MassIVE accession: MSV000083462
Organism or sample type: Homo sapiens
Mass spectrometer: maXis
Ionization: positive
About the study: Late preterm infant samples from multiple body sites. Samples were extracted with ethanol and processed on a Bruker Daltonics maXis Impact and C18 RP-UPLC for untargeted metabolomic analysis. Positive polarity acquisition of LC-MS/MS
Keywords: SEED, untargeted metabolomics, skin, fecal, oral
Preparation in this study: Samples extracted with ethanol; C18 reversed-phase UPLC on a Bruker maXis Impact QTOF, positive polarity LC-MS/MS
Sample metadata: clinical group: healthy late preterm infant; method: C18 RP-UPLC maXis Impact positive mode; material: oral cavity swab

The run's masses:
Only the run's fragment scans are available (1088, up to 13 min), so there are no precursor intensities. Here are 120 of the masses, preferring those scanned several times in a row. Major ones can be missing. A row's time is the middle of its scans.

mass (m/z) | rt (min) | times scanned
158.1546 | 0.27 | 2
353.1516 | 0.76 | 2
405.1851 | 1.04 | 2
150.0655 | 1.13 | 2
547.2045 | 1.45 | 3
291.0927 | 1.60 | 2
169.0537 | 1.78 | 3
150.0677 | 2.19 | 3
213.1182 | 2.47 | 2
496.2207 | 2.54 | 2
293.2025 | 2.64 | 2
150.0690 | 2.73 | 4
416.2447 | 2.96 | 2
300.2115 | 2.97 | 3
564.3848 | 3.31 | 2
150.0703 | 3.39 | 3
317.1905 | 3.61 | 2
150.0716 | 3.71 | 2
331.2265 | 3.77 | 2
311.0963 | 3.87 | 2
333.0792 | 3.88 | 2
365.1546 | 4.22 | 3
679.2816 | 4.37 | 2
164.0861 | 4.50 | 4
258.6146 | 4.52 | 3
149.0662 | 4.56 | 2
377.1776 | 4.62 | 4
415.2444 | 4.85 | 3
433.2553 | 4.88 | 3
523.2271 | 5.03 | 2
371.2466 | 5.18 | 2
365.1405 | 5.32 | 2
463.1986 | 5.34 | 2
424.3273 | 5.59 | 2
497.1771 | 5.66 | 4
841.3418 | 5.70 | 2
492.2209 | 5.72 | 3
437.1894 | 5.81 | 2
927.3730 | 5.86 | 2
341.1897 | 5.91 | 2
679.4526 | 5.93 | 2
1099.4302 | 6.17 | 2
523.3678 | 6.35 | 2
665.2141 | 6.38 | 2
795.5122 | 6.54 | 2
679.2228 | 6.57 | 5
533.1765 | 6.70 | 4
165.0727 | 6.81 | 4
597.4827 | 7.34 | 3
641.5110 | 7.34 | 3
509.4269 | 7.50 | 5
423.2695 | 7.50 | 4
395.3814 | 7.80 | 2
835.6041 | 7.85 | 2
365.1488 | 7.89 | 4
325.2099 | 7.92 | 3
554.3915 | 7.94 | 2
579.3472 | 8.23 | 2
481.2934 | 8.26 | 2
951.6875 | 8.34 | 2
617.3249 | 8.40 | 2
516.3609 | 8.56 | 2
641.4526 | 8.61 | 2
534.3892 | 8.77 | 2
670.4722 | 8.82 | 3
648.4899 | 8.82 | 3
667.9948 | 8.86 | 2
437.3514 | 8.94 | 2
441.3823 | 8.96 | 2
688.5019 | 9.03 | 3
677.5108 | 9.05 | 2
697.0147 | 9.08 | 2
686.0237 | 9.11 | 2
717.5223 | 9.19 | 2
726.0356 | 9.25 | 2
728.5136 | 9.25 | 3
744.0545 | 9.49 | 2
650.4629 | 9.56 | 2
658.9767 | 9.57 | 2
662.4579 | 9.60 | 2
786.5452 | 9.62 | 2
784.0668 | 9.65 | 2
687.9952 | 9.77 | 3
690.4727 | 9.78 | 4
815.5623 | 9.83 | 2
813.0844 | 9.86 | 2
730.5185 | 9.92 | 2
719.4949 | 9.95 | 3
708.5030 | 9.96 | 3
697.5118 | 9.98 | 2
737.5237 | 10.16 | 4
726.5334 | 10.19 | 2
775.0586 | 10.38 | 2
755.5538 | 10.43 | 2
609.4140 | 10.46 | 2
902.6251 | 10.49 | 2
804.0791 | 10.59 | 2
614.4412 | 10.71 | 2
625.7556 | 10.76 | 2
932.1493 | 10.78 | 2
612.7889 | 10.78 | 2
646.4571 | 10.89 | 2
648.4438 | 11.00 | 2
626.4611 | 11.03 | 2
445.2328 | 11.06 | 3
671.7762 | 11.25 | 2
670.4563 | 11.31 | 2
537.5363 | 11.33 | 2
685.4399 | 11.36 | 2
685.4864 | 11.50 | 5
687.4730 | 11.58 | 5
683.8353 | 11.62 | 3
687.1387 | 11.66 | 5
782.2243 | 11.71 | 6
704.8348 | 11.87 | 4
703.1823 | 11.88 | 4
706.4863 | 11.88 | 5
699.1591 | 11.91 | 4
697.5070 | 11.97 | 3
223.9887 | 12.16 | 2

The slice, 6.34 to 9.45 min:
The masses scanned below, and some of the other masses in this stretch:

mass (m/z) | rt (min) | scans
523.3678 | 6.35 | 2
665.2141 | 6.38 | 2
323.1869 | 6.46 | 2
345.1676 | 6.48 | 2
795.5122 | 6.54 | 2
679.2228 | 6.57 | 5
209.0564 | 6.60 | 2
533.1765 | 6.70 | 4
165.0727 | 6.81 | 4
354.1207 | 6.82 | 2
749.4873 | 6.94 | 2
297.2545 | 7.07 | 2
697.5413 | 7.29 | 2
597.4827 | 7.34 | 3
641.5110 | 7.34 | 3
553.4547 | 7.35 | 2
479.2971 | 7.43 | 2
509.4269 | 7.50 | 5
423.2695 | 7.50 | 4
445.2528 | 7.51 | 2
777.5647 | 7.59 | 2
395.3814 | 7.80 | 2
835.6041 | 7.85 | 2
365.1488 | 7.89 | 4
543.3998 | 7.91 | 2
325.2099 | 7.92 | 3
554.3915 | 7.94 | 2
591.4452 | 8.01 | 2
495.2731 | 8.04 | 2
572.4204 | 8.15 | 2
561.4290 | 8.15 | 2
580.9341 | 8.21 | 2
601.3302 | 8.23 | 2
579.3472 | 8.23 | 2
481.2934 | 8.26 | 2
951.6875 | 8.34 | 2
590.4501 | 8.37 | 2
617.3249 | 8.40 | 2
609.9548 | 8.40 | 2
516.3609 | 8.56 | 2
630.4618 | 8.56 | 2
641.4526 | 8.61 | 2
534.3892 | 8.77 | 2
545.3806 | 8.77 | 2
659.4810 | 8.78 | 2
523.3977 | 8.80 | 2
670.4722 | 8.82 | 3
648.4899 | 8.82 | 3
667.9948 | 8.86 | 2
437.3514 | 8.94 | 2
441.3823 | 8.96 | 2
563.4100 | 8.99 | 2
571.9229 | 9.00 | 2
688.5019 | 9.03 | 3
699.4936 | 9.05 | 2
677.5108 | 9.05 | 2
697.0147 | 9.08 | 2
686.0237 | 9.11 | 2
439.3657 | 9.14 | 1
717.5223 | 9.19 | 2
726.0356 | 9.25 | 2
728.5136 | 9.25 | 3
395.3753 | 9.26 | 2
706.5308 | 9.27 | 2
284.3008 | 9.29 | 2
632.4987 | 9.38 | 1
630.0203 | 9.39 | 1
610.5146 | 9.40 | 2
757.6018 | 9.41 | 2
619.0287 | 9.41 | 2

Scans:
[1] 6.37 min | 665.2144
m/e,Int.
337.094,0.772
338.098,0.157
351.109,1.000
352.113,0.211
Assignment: Ranked ion formulas (unconfirmed): C31H37O16+, score 0.14.

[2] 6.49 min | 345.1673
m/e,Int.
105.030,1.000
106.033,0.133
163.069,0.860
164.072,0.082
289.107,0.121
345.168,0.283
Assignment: Precursor loses C4H8 to 289.107.

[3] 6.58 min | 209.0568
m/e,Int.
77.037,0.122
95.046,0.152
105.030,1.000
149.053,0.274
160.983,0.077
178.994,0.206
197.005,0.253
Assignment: Possibly a dimer of the ion at 105.030. Ranked ion formulas (unconfirmed): C9H9N2O4+, score 0.11.

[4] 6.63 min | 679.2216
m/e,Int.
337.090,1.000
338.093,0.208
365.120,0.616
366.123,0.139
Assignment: Ranked ion formulas (unconfirmed): C32H39O16+, score 0.30; C39H35O11+, score 0.11; C27H39N2O18+, score 0.09.

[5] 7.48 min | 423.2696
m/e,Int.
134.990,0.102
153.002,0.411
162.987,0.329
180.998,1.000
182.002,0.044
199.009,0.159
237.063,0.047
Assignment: Ranked ion formulas (unconfirmed): C23H39N2O3S+, score 0.08.

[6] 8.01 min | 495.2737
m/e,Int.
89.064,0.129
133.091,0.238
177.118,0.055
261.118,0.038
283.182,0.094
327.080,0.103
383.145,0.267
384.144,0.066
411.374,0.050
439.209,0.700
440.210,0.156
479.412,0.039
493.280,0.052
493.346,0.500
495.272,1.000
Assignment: Tentatively tris(4-tert-butylphenyl) phosphate, CC(C)(C)c1ccc(OP(=O)(Oc2ccc(C(C)(C)C)cc2)Oc2ccc(C(C)(C)C)cc2)cc1 (C30H39O4P, [M+H]+). Confidence 0.63. Class: Organic phosphoric acids and derivatives.
Candidates for C30H39O4P [M+H]+, with the chance of each: tris(4-tert-butylphenyl) phosphate, CC(C)(C)c1ccc(OP(=O)(Oc2ccc(C(C)(C)C)cc2)Oc2ccc(C(C)(C)C)cc2)cc1 63% | Tris(tert-butylphenyl) phosphate, CC(C)(C)c1ccccc1OP(=O)(Oc1ccccc1C(C)(C)C)Oc1ccccc1C(C)(C)C 4% | tris(3-tert-butylphenyl) phosphate, CC(C)(C)c1cccc(OP(=O)(Oc2cccc(C(C)(C)C)c2)Oc2cccc(C(C)(C)C)c2)c1 3% | not listed 30%
Annotated peaks: 495.272 C30H40O4P+ (precursor) | 439.209 C26H32O4P+ (loss of C4H8) | 383.145 C22H24O4P+ | 327.080 C18H16O4P+

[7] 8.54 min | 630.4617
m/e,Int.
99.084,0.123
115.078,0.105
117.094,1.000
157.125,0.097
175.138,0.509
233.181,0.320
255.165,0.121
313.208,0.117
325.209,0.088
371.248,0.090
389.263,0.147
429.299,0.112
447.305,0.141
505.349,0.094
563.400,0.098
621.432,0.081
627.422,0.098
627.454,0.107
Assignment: Ion formula C32H65NNaO9+; adduct and structure open. This ion alone may not settle the call. Some main peaks are unassigned, so the spectrum may be mixed.

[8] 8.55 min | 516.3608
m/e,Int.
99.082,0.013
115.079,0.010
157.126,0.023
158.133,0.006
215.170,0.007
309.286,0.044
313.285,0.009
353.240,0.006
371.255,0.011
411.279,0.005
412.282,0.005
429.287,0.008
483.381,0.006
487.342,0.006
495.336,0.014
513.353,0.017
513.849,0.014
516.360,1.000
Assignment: Precursor loses C8H13NO5 to 313.285. By mass alone: 99.082 C6H11O+.

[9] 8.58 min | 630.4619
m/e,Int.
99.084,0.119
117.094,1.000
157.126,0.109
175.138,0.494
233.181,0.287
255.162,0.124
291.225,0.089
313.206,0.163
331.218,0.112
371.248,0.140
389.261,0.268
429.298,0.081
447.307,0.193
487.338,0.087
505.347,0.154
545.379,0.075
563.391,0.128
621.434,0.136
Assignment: Best ion formula, uncertain: C32H65NNaO9+. This ion alone may not settle the call. Some main peaks are unassigned, so the spectrum may be mixed.

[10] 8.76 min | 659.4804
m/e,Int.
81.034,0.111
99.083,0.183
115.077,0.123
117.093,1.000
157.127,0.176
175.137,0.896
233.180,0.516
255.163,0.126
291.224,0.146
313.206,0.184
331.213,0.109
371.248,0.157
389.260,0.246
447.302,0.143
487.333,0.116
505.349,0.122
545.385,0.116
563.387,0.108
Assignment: By mass alone: 117.093 C6H13O2+.

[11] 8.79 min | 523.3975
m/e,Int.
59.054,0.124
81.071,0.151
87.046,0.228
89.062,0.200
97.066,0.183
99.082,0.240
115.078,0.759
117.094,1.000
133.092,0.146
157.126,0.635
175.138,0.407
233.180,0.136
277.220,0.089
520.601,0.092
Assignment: By mass alone: 99.082 C6H11O+, 87.046 C4H7O2+, 81.071 C6H9+.

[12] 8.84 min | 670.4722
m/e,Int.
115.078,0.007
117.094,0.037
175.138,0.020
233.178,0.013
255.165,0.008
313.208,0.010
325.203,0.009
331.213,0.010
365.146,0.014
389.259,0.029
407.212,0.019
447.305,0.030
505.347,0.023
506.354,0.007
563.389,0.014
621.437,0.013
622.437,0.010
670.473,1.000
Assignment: Best ion formula, uncertain: C35H70NNaO7P+. This ion alone may not settle the call.

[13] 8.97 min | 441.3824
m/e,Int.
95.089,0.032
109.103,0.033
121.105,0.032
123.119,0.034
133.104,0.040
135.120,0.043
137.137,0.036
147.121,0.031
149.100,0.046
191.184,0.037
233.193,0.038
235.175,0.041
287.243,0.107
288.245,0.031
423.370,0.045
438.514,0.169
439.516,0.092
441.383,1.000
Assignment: Precursor loses H2O to 423.370. By mass alone: 109.103 C8H13+.

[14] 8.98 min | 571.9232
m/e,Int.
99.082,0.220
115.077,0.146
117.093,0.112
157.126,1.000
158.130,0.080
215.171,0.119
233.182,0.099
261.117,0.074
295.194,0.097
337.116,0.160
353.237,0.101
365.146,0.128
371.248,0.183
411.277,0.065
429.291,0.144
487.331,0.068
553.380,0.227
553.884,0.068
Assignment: By mass alone: 115.077 C6H11O2+, 99.082 C6H11O+.

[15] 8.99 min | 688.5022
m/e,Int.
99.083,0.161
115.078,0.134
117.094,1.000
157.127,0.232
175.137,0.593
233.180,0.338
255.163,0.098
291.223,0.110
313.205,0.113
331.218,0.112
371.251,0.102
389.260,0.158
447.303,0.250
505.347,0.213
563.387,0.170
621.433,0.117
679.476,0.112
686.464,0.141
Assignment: Best ion formula, uncertain: C37H70NO10+. This ion alone may not settle the call. Some main peaks are unassigned, so the spectrum may be mixed.

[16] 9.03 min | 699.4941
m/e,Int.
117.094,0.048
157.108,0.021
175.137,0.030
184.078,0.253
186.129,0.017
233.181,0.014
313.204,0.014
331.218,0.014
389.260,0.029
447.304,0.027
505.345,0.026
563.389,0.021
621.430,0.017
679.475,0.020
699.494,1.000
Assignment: Best ion formula, uncertain: C39H72O8P+. This ion alone may not settle the call.

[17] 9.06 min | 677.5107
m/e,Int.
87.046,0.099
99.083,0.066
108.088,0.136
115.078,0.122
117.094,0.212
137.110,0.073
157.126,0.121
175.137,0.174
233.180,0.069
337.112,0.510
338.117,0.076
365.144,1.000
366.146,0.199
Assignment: Best ion formula, uncertain: C37H70N2NaO7+. A better scan would help confirm this.

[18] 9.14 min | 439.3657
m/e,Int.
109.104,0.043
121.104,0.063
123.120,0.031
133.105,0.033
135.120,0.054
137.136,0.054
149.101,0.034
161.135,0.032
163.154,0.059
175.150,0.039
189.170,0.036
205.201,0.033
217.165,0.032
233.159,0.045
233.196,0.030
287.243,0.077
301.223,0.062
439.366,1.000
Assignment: By mass alone: 163.154 C6H19N4O+.

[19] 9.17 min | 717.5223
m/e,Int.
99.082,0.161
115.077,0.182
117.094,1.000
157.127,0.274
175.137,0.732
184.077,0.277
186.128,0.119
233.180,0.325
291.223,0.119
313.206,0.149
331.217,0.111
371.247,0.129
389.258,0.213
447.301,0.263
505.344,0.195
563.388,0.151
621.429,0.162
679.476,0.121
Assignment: By mass alone: 115.077 C6H11O2+, 99.082 C6H11O+.

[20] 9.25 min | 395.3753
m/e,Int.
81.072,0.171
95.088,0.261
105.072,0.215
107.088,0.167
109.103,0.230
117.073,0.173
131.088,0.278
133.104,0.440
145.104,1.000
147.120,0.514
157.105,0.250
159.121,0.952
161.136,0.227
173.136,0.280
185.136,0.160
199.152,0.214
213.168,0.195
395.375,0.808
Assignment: By mass alone: 109.103 C8H13+.

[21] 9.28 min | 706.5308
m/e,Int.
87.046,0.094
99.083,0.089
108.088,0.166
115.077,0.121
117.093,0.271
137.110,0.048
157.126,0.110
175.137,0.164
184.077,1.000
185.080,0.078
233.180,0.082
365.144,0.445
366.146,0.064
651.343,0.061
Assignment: By mass alone: 115.077 C6H11O2+, 87.046 C4H7O2+.

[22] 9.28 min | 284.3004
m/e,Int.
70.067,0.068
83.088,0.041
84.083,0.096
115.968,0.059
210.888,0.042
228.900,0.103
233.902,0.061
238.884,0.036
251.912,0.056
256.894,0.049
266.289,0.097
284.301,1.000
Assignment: Reads as inorganic or metal-containing ion. A better scan would help confirm this. Confidence 0.68.

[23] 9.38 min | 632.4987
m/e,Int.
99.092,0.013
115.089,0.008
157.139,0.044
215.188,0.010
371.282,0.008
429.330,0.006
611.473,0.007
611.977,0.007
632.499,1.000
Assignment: By mass alone: 115.089 C5H11N2O+, 99.092 C5H11N2+.

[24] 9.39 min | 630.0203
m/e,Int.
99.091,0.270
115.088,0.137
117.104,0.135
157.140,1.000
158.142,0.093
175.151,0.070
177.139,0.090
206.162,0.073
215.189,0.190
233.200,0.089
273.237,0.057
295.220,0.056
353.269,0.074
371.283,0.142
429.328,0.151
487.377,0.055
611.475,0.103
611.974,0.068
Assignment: By mass alone: 115.088 C5H11N2O+, 99.091 C5H11N2+.

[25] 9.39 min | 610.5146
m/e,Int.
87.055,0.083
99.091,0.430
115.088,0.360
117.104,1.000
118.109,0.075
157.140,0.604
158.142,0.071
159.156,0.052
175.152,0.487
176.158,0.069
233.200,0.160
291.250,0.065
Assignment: By mass alone: 117.104 C5H13N2O+, 115.088 C5H11N2O+, 99.091 C5H11N2+, 87.055 C3H7N2O+.

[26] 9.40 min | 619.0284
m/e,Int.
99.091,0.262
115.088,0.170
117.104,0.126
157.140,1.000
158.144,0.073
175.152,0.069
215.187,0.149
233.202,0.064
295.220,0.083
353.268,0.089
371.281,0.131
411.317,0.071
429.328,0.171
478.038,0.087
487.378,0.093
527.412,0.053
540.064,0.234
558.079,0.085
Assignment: By mass alone: 117.104 C5H13N2O+, 115.088 C5H11N2O+, 99.091 C5H11N2+.

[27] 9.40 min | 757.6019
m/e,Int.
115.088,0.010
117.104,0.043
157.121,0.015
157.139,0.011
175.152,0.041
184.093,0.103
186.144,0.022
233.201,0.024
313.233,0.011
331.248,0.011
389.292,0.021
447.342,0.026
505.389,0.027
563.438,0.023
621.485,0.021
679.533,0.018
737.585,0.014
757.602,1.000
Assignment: By mass alone: 117.104 C5H13N2O+, 115.088 C5H11N2O+.

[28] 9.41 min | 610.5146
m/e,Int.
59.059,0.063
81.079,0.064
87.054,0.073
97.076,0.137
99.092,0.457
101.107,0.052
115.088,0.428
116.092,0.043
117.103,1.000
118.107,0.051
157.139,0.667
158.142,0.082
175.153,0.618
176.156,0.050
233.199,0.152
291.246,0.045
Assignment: By mass alone: 117.103 C5H13N2O+, 115.088 C5H11N2O+, 101.107 C5H13N2+, 99.092 C5H11N2+, 87.054 C3H7N2O+.

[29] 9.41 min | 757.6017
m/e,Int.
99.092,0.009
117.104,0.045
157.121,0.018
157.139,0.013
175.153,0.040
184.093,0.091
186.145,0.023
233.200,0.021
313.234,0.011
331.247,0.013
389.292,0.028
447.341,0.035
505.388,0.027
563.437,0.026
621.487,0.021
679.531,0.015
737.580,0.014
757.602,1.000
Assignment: By mass alone: 117.104 C5H13N2O+, 99.092 C5H11N2+.

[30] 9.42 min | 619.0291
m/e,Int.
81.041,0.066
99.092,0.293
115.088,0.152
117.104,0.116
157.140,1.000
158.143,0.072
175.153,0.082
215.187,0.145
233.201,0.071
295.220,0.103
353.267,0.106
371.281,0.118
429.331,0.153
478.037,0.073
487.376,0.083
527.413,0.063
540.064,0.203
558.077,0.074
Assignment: By mass alone: 117.104 C5H13N2O+, 115.088 C5H11N2O+, 99.092 C5H11N2+.

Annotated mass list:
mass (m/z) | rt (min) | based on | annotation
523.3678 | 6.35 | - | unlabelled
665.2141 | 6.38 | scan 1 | unlabelled
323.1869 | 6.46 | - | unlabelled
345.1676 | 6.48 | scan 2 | unlabelled
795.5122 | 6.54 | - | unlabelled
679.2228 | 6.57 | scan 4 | unlabelled
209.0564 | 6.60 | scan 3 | unlabelled
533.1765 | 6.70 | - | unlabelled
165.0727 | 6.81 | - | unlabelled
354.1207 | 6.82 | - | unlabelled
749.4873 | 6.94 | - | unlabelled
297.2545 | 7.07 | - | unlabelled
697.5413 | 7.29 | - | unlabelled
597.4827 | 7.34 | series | likely an ethoxylated polymer, in a series 44.026 Da apart in neutral mass
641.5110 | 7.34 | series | likely an ethoxylated polymer, in a series 44.026 Da apart in neutral mass
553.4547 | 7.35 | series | likely an ethoxylated polymer, in a series 44.026 Da apart in neutral mass
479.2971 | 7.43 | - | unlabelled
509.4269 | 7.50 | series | likely an ethoxylated polymer, in a series 44.026 Da apart in neutral mass
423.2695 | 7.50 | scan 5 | unlabelled
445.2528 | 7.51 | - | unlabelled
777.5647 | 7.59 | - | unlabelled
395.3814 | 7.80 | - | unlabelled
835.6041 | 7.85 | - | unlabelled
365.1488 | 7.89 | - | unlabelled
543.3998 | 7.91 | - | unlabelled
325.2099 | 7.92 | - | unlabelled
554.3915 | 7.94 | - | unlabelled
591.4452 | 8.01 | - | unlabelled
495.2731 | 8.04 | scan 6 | tentatively tris(4-tert-butylphenyl) phosphate, C30H39O4P [M+H]+, usually a lab contaminant
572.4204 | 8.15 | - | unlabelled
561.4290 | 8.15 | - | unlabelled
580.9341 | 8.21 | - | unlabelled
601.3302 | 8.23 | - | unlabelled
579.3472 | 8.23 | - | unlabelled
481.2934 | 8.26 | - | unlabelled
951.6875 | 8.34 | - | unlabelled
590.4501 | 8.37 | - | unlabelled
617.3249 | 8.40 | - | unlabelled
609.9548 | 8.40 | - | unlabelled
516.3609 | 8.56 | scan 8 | unlabelled
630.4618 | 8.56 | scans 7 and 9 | probably C32H65NNaO9+ (the spectrum may be mixed)
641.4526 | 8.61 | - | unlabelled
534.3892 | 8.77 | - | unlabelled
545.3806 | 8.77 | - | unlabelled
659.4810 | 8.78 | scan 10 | unlabelled
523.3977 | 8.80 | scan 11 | unlabelled
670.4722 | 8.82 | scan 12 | tentatively C35H70NNaO7P+
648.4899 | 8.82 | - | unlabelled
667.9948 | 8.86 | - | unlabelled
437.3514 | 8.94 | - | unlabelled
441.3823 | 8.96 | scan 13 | unlabelled
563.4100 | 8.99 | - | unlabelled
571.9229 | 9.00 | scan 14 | unlabelled
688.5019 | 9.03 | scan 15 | tentatively C37H70NO10+ (the spectrum may be mixed)
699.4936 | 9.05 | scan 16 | tentatively C39H72O8P+
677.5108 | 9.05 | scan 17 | tentatively C37H70N2NaO7+
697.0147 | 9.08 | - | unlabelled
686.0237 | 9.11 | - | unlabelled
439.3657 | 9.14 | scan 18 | unlabelled
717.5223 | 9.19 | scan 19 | unlabelled
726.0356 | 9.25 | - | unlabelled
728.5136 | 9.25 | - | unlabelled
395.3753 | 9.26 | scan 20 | unlabelled
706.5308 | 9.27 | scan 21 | unlabelled
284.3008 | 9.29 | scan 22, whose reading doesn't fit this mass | unlabelled
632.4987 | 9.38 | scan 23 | unlabelled
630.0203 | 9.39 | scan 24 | unlabelled
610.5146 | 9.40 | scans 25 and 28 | unlabelled
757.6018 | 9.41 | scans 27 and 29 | unlabelled
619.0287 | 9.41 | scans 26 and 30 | unlabelled